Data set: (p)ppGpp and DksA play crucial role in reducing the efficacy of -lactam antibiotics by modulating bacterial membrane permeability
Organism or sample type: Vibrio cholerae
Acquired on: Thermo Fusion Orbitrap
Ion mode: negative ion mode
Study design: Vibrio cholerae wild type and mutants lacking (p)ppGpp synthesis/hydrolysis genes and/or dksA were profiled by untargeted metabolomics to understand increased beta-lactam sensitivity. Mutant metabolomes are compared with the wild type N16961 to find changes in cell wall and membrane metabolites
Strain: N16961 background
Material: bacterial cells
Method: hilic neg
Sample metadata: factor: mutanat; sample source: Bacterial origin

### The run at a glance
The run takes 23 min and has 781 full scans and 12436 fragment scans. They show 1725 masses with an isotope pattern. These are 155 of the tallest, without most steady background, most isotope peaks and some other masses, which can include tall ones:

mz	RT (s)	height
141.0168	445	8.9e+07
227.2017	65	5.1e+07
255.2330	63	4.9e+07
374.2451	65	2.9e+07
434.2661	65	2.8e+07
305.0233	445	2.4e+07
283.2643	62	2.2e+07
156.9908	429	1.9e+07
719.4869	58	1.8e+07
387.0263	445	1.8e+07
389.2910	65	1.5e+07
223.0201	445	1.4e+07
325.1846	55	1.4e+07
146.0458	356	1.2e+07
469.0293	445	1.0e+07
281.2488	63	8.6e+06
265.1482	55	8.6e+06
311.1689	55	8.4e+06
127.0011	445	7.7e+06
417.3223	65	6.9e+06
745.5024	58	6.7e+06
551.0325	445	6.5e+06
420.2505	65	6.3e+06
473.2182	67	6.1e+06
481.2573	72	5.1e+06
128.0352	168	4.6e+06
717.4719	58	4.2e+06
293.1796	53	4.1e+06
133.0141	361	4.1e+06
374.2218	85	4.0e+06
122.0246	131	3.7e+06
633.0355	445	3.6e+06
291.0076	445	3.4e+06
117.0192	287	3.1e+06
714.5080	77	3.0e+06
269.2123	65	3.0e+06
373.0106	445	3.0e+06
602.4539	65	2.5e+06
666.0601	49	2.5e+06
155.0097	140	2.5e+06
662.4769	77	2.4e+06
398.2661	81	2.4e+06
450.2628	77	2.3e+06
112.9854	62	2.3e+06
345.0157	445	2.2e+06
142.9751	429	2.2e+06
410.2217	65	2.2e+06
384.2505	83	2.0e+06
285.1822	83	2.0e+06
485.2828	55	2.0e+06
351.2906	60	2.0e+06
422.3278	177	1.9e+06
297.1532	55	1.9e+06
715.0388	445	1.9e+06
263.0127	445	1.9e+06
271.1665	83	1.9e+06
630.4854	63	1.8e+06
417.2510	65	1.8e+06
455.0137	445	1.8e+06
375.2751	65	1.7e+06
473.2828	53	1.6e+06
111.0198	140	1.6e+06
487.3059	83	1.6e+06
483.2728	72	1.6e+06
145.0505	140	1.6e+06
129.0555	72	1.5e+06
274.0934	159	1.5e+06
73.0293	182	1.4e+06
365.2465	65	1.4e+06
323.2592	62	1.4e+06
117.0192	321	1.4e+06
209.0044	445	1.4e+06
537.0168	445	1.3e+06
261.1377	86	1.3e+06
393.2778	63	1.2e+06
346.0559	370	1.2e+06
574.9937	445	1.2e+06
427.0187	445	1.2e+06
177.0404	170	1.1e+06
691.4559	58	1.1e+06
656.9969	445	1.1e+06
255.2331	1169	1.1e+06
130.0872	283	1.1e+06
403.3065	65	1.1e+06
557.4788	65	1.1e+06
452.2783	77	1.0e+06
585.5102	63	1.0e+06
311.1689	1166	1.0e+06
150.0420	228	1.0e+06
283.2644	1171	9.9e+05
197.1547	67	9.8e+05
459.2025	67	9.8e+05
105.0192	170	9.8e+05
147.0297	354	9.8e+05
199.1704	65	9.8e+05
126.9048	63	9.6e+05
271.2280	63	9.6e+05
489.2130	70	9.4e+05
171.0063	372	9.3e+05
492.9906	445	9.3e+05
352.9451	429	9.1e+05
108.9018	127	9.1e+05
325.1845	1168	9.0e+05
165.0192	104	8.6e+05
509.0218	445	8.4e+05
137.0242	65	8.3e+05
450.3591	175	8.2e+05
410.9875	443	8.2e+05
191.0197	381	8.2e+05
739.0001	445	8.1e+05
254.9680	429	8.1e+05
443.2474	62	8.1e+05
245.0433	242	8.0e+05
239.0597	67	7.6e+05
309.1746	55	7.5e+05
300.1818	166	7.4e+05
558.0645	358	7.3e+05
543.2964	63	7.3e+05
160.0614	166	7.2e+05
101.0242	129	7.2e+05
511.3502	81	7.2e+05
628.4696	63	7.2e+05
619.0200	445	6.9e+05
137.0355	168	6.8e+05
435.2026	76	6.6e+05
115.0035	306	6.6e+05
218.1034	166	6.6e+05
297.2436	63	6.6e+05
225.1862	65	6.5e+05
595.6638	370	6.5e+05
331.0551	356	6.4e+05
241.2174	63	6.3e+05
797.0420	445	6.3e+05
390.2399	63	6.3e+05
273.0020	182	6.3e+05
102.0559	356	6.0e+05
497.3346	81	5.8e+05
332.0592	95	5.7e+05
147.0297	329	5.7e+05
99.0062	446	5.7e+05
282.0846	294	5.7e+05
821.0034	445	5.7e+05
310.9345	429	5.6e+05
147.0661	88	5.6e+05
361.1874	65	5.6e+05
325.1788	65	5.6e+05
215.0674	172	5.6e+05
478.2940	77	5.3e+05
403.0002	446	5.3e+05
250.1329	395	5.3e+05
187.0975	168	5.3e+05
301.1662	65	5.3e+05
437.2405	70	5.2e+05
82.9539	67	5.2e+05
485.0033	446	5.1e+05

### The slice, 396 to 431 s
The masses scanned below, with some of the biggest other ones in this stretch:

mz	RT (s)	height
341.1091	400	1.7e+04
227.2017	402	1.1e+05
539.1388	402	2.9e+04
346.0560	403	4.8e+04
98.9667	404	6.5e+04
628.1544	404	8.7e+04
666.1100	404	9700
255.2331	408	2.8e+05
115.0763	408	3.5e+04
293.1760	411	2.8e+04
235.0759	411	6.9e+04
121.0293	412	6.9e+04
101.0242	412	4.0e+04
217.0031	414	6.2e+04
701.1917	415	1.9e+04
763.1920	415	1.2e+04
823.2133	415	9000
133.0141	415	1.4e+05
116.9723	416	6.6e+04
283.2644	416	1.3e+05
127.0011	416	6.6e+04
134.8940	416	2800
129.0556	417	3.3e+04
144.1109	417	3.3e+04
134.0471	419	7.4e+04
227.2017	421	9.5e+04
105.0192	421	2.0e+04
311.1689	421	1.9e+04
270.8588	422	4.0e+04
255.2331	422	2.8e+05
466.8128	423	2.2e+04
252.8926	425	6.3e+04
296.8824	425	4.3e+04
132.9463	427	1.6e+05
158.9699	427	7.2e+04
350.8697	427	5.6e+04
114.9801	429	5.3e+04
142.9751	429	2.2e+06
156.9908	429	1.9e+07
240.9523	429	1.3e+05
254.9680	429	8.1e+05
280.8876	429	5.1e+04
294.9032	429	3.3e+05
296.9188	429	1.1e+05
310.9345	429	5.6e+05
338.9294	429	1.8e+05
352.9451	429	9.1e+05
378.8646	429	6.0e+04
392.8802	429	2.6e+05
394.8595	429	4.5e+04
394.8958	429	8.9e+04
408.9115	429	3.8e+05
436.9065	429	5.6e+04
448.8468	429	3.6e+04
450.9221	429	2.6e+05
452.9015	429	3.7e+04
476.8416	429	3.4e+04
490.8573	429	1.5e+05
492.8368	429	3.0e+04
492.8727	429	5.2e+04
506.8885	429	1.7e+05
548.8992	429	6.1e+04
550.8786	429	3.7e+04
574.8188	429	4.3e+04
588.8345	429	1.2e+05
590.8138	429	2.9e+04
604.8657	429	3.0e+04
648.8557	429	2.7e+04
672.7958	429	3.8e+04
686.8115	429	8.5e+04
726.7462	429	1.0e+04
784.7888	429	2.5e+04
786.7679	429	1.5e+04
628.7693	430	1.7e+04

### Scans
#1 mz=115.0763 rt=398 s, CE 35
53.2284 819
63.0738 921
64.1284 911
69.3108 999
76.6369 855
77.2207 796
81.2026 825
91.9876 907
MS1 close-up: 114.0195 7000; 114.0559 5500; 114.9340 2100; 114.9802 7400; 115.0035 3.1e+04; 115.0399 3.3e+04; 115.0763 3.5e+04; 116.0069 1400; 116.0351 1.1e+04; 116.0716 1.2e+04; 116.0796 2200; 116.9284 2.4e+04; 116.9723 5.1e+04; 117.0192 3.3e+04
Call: Ion formula probably C6H11O2-. A better scan would help confirm this. Some main peaks are unassigned, so the spectrum may be mixed. The spectrum may be mixed.

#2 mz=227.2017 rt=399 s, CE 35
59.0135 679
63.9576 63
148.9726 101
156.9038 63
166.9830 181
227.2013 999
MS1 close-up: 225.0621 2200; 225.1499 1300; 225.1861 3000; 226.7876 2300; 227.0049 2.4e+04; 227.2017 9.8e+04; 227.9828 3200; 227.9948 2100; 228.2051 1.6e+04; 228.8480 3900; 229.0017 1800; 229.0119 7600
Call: C14H27O2-; most likely C14H28O2 as [M-H]-. No structure assigned. Class: Fatty Acyls.
Chance of each structure for C14H28O2 [M-H]-:
Dodecyl acetate, CCCCCCCCCCCCOC(C)=O 11%
Myristic acid, CCCCCCCCCCCCCC(=O)O 10%
other 79%
Peak formulas, by exact mass:
m/z 59.0135 C2H3O2-
m/z 227.2013 precursor

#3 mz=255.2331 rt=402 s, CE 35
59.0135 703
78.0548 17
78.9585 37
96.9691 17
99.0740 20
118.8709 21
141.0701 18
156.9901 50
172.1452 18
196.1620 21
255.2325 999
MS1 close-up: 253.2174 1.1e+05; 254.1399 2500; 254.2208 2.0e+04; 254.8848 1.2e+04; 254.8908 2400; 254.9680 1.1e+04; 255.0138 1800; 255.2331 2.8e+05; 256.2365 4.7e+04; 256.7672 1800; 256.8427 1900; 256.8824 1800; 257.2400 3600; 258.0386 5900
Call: C16H31O2-; most likely C16H32O2 as [M-H]-. No structure assigned.
Chance of each structure for C16H32O2 [M-H]-:
Palmitic acid, CCCCCCCCCCCCCCCC(=O)O 45%
Tetradecyl acetate, CCCCCCCCCCCCCCOC(C)=O 5%
3,13-dimethyltetradecanoic acid, CC(C)CCCCCCCCCC(C)CC(=O)O 4%
other 46%
Peak formulas, by exact mass:
m/z 59.0135 C2H3O2-
m/z 255.2325 precursor

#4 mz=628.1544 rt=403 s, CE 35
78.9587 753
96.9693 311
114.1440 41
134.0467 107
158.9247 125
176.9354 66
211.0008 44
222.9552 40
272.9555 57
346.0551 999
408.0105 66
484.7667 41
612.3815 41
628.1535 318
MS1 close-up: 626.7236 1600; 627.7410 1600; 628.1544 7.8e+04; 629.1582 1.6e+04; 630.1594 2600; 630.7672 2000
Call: C19H32N7O13P2-; most likely C19H33N7O13P2 as [M-H]-. No structure assigned. Class: Purine nucleotides.
Peak formulas, by exact mass:
m/z 78.9587 O3P-
m/z 96.9693 H2O4P-
m/z 134.0467 C5H4N5-
m/z 211.0008 C5H8O7P-
m/z 222.9552 C5H5O6P2-
m/z 272.9555 C5H7O9P2-
m/z 628.1535 precursor

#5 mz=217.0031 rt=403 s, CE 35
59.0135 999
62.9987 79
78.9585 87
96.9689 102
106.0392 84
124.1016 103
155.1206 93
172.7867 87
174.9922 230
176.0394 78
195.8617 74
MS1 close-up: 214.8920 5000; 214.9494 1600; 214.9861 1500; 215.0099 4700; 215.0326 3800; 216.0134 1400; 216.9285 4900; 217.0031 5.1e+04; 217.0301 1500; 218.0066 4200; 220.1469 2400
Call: Likely inorganic or metal-containing ion. A better scan would help confirm this.

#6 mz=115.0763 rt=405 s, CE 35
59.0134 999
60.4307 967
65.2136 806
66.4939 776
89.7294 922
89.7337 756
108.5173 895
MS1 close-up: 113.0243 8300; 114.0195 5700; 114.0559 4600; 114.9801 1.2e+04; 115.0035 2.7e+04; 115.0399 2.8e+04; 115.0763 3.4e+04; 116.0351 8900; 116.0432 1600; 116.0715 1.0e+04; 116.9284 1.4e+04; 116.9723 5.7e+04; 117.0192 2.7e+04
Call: The ion is C6H11O2-. A better scan would help confirm this. Some main peaks are unassigned, so the spectrum may be mixed. The spectrum may be mixed.

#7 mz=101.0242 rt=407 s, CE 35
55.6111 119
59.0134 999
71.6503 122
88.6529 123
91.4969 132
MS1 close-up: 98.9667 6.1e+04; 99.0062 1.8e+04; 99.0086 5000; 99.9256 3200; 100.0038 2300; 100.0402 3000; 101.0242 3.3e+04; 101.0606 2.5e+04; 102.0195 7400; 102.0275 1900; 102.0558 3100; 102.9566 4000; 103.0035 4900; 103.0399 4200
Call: The ion is C4H5O3-. A better scan would help confirm this.
Peak formulas, by exact mass:
m/z 59.0134 C2H3O2- loss of C2H2O

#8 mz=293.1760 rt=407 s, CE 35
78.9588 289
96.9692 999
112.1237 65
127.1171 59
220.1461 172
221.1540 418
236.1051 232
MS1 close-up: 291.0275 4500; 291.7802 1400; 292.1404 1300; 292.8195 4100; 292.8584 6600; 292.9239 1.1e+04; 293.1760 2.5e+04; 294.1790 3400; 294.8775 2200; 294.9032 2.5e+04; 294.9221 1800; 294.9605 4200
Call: The ion is C17H25O4-. Some main peaks are unassigned, so the spectrum may be mixed.

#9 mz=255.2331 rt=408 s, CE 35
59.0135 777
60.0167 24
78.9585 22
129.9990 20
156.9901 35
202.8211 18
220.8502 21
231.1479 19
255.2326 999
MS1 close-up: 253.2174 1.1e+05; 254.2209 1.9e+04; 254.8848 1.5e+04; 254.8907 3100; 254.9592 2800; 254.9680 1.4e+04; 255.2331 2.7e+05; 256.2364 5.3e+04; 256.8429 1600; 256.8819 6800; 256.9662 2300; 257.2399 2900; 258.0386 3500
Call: C16H31O2-; most likely C16H32O2 as [M-H]-. No structure assigned.
Chance of each structure for C16H32O2 [M-H]-:
Palmitic acid, CCCCCCCCCCCCCCCC(=O)O 45%
Tetradecyl acetate, CCCCCCCCCCCCCCOC(C)=O 5%
3,13-dimethyltetradecanoic acid, CC(C)CCCCCCCCCC(C)CC(=O)O 4%
other 46%
Peak formulas, by exact mass:
m/z 59.0135 C2H3O2-
m/z 255.2326 precursor

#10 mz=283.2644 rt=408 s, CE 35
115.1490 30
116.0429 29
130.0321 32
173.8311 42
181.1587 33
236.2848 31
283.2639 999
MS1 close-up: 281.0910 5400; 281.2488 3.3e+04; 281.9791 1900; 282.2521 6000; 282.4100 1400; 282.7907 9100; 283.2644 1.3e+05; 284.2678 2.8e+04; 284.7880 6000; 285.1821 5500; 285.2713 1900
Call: Ion formula probably C18H35O2-.

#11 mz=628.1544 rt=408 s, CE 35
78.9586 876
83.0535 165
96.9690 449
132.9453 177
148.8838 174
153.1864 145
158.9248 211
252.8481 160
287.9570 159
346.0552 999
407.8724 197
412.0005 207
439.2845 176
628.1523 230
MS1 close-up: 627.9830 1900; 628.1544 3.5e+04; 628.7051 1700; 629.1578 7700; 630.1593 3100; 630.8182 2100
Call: C19H32N7O13P2-; most likely C19H33N7O13P2 as [M-H]-. No structure assigned. Class: Purine nucleotides.
Peak formulas, by exact mass:
m/z 78.9586 O3P-
m/z 96.9690 H2O4P-
m/z 287.9570 C7H4N3O6P2-
m/z 628.1523 precursor

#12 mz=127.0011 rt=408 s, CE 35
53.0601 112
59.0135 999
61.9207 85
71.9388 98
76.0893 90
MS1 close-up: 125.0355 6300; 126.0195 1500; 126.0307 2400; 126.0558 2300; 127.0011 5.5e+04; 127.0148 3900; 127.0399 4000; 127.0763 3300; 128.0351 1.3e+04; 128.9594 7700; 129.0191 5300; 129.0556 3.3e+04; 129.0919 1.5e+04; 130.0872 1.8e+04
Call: Ion formula probably C3H4NaO4-. This ion alone may not settle the call.
Peak formulas, by exact mass:
m/z 59.0135 C2H3O2- loss of CHNaO2

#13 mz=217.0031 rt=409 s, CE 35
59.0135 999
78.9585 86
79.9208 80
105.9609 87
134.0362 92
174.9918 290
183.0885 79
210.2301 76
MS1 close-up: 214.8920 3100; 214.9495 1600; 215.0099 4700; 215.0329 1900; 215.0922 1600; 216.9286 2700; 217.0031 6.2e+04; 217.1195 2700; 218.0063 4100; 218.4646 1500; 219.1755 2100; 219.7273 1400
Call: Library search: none. Formula candidates: C4H11O6P2- 0.11. Precursor loses C2H2O to 174.9918.

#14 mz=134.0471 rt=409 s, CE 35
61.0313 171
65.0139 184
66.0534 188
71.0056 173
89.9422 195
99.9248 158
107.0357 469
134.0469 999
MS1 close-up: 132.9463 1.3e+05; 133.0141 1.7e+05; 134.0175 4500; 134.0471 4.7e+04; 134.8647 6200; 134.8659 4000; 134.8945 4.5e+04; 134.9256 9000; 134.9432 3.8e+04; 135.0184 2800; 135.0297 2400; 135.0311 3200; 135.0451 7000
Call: The ion is C5H4N5-.

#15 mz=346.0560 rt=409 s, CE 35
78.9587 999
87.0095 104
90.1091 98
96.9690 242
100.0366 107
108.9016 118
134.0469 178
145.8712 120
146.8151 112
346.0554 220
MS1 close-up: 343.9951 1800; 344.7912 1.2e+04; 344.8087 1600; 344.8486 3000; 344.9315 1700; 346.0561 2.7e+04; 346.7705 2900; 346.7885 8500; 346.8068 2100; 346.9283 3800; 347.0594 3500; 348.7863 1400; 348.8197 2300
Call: C10H13N5O7P-; most likely C10H14N5O7P as [M-H]-. No structure assigned. A better scan would help confirm this.
Chance of each structure for C10H14N5O7P [M-H]-:
adenosine 5'-monophosphate, Nc1ncnc2c1ncn2C1OC(COP(=O)(O)O)C(O)C1O 21%
2'-Deoxyguanosine 5'-monophosphate, Nc1nc(O)c2ncn(C3CC(O)C(COP(=O)(O)O)O3)c2n1 7%
Zidovudine monophosphate, Cc1cn(C2CC(N=[N+]=[N-])C(COP(=O)(O)O)O2)c(=O)nc1O 6%
other 66%
Peak formulas, by exact mass:
m/z 78.9587 O3P-
m/z 96.9690 H2O4P-
m/z 134.0469 C5H4N5-
m/z 346.0554 precursor

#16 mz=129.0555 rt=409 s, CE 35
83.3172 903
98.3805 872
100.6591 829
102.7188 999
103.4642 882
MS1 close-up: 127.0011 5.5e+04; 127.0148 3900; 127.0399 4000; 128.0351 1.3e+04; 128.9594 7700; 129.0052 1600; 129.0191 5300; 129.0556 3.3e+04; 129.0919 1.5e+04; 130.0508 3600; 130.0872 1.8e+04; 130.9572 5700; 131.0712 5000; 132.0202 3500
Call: The ion is C6H9O3-. A better scan would help confirm this. Some main peaks are unassigned, so the spectrum may be mixed.

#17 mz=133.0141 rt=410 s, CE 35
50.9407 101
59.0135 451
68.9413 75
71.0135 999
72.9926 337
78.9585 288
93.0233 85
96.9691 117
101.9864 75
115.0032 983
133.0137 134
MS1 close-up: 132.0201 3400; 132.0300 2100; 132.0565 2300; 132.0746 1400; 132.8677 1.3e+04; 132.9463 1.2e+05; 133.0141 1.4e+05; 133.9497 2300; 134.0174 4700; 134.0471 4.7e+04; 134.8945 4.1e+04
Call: The ion is C4H5O5-.
Peak formulas, by exact mass:
m/z 59.0135 C2H3O2- loss of C2H2O3
m/z 71.0135 C3H3O2- loss of CH2O3
m/z 72.9926 C2HO3- loss of C2H4O2
m/z 115.0032 C4H3O4- loss of H2O
m/z 133.0137 precursor

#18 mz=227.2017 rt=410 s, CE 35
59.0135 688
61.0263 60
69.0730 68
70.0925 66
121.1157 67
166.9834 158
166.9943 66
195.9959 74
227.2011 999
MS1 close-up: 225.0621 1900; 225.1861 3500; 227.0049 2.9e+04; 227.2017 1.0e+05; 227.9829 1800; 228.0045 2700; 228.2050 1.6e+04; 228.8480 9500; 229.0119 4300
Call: C14H27O2-; most likely C14H28O2 as [M-H]-. No structure assigned.
Chance of each structure for C14H28O2 [M-H]-:
Dodecyl acetate, CCCCCCCCCCCCOC(C)=O 19%
other 81%
Peak formulas, by exact mass:
m/z 59.0135 C2H3O2-
m/z 227.2011 precursor

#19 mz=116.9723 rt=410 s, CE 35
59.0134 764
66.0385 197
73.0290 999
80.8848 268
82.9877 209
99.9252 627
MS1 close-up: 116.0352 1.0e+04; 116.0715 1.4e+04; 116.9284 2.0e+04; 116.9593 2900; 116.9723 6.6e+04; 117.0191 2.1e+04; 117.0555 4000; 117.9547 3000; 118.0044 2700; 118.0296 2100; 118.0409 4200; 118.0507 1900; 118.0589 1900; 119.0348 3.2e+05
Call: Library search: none. Formula: undetermined.

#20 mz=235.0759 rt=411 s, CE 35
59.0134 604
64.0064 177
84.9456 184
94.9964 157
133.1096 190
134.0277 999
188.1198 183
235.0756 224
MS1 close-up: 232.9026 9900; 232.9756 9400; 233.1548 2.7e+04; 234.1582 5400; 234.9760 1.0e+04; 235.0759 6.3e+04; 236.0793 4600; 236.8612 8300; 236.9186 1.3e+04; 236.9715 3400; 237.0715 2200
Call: Ion formula probably C8H15N2O4S-.
Chance of each structure for C8H16N2O4S [M-H]-:
homolanthionine, NC(CCSCCC(N)C(=O)O)C(=O)O 43%
other 57%
Peak formulas, by exact mass:
m/z 59.0134 C2H3O2-
m/z 64.0064 C3N2-•
m/z 94.9964 C5H3S-
m/z 134.0277 C4H8NO2S-
m/z 235.0756 precursor

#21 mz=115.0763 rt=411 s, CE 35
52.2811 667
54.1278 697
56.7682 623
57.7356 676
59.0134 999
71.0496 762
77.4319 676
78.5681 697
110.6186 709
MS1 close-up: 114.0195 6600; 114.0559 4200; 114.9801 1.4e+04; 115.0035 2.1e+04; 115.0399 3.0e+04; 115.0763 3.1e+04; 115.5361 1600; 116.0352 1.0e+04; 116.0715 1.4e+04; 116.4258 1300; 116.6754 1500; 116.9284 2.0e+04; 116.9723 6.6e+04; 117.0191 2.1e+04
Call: C6H11O2-; most likely C6H12O2 as [M-H]-. No structure assigned. Some main peaks are unassigned, so the spectrum may be mixed. The spectrum may be mixed.

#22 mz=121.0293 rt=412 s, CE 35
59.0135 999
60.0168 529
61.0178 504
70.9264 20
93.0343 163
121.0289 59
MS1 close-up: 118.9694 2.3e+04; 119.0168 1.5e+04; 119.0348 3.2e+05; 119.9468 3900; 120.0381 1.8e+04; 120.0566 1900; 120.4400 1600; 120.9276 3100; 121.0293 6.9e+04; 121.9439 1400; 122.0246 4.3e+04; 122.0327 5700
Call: C7H5O2-; most likely C7H6O2 as [M-H]-. No structure assigned.

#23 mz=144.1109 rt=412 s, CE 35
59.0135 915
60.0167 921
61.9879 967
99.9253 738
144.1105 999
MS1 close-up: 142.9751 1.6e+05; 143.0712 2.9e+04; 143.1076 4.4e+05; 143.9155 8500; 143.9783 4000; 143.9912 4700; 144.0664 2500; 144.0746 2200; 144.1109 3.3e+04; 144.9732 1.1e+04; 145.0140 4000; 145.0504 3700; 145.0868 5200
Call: The ion is C8H15O2-. The selected precursor is its M+1 isotope peak.

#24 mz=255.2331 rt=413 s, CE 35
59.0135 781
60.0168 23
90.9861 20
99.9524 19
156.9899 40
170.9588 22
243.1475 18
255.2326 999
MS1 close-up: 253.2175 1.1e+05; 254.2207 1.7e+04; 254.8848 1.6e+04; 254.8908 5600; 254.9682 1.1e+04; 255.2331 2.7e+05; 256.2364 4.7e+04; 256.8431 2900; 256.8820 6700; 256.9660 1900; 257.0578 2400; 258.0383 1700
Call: The ion is C16H31O2-. A better scan would help confirm this.
Chance of each structure for C16H32O2 [M-H]-:
tetradecan-2-yl acetate, CCCCCCCCCCCCC(C)OC(C)=O 8%
Tetradecyl acetate, CCCCCCCCCCCCCCOC(C)=O 6%
tetradecan-6-yl acetate, CCCCCCCCC(CCCCC)OC(C)=O 5%
tetradecan-7-yl acetate, CCCCCCCC(CCCCCC)OC(C)=O 5%
other 76%
Peak formulas, by exact mass:
m/z 59.0135 C2H3O2-
m/z 255.2326 precursor

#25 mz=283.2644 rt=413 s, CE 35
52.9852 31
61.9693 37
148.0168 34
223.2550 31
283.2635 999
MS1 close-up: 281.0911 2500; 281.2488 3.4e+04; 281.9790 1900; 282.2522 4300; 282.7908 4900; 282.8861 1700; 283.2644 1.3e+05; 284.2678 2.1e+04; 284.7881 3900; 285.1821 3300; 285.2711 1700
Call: Ion formula probably C18H35O2-.

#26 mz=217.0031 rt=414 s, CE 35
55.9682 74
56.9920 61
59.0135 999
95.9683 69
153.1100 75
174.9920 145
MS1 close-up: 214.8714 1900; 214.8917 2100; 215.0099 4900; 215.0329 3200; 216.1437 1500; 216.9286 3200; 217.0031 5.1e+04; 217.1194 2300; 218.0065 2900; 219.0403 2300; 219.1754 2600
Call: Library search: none. Formula candidates: C4H11O6P2- 0.16. Precursor loses C2H2O to 174.9920.

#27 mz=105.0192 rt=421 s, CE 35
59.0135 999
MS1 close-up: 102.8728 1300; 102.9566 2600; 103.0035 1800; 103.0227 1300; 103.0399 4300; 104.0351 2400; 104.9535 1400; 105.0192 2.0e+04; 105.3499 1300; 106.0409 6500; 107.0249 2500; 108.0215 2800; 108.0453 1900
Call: Ion formula probably C3H5O4-. A better scan would help confirm this.
Peak formulas, by exact mass:
m/z 59.0135 C2H3O2- loss of CH2O2

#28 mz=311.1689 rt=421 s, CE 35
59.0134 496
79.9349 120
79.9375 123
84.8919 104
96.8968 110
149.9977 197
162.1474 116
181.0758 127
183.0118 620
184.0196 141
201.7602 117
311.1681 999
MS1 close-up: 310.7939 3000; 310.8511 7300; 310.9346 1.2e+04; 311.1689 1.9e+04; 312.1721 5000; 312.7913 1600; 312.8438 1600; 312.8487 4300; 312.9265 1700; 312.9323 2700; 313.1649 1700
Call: Ion formula probably C17H27O3S-. The call may need more than this one scan. The spectrum may be mixed.
Chance of each structure for C17H28O3S [M-H]-:
4-undecan-2-ylbenzenesulfonic acid, CCCCCCCCCC(C)c1ccc(S(=O)(=O)O)cc1 8%
4-undecan-3-ylbenzenesulfonic acid, CCCCCCCCC(CC)c1ccc(S(=O)(=O)O)cc1 7%
C11-LAS, CCCCCCC(CCCC)c1ccc(S(=O)(=O)O)cc1 4%
4-undecan-6-ylbenzenesulfonic acid, CCCCCC(CCCCC)c1ccc(S(=O)(=O)O)cc1 3%
other 78%
Peak formulas, by exact mass:
m/z 59.0134 C2H3O2-
m/z 183.0118 C8H7O3S-
m/z 184.0196 C8H8O3S-•
m/z 311.1681 precursor

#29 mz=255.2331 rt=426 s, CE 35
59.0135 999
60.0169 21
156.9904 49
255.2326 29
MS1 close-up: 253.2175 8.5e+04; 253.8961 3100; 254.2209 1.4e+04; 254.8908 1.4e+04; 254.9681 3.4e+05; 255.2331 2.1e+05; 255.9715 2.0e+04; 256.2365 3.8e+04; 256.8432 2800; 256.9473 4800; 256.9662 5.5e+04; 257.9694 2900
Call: C16H31O2-; most likely C16H32O2 as [M-H]-. No structure assigned. Class: Fatty Acyls.
Peak formulas, by exact mass:
m/z 59.0135 C2H3O2-
m/z 255.2326 precursor

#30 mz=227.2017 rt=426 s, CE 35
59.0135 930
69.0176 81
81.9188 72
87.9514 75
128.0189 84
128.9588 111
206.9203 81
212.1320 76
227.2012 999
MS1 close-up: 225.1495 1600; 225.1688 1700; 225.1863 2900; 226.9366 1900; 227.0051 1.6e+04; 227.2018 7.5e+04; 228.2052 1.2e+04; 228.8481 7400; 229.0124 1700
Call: C14H27O2-; most likely C14H28O2 as [M-H]-. No structure assigned.
Chance of each structure for C14H28O2 [M-H]-:
Dodecyl acetate, CCCCCCCCCCCCOC(C)=O 21%
other 79%
Peak formulas, by exact mass:
m/z 59.0135 C2H3O2-
m/z 227.2012 precursor

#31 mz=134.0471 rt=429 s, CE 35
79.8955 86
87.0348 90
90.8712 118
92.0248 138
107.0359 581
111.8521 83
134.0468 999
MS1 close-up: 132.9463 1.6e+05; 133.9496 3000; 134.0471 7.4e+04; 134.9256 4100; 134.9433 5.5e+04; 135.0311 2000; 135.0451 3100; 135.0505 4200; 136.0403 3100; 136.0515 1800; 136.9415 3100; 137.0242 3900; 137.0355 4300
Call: The ion is C5H4N5-.
Peak formulas, by exact mass:
m/z 92.0248 C4H2N3- loss of CH2N2
m/z 107.0359 C4H3N4- loss of HCN
m/z 134.0468 precursor

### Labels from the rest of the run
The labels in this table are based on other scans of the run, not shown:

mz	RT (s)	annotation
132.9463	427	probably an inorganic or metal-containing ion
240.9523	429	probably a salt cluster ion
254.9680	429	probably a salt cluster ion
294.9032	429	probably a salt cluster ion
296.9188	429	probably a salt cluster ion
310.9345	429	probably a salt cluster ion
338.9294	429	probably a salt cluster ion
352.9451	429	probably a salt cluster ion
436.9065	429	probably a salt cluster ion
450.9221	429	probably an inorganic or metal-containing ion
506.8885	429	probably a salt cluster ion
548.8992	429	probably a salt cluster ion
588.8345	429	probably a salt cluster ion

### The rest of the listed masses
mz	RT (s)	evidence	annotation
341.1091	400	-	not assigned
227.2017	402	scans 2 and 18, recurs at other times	probably C14H28O2 [M-H]- (perhaps background, or a peak's tail)
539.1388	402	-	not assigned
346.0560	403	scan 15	probably C10H14N5O7P [M-H]-
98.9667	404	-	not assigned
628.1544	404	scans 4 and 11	probably C19H33N7O13P2 [M-H]-
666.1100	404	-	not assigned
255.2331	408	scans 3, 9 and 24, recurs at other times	probably C16H32O2 [M-H]- (perhaps background, or a peak's tail)
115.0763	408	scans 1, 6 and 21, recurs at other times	probably C6H12O2 [M-H]- (the spectrum may be mixed) (perhaps background, or a peak's tail)
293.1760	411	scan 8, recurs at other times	probably C17H25O4- (the spectrum may be mixed) (perhaps background, or a peak's tail)
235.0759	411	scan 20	tentatively C8H15N2O4S-
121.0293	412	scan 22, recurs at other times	probably C7H6O2 [M-H]- (perhaps background, or a peak's tail)
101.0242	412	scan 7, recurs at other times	probably C4H5O3- (perhaps background, or a peak's tail)
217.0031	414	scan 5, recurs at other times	probably an inorganic or metal-containing ion (perhaps background, or a peak's tail)
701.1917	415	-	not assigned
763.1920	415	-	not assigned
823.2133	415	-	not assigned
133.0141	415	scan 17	C4H5O5-
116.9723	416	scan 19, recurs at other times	not assigned (perhaps background, or a peak's tail)
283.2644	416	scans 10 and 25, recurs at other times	tentatively C18H35O2- (perhaps background, or a peak's tail)
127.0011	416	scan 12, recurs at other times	tentatively C3H4NaO4- (perhaps background, or a peak's tail)
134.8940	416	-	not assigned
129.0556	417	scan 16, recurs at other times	probably C6H9O3- (the spectrum may be mixed) (perhaps background, or a peak's tail)
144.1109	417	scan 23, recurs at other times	perhaps an isotope peak of C8H15O2- (perhaps background, or a peak's tail)
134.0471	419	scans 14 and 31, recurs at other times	probably C5H4N5- (perhaps background, or a peak's tail)
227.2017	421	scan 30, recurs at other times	probably C14H28O2 [M-H]- (perhaps background, or a peak's tail)
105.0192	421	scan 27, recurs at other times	tentatively C3H5O4- (perhaps background, or a peak's tail)
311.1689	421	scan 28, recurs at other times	tentatively C17H27O3S- (the spectrum may be mixed) (perhaps background, or a peak's tail)
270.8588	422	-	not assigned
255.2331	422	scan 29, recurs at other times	probably C16H32O2 [M-H]- (perhaps background, or a peak's tail)
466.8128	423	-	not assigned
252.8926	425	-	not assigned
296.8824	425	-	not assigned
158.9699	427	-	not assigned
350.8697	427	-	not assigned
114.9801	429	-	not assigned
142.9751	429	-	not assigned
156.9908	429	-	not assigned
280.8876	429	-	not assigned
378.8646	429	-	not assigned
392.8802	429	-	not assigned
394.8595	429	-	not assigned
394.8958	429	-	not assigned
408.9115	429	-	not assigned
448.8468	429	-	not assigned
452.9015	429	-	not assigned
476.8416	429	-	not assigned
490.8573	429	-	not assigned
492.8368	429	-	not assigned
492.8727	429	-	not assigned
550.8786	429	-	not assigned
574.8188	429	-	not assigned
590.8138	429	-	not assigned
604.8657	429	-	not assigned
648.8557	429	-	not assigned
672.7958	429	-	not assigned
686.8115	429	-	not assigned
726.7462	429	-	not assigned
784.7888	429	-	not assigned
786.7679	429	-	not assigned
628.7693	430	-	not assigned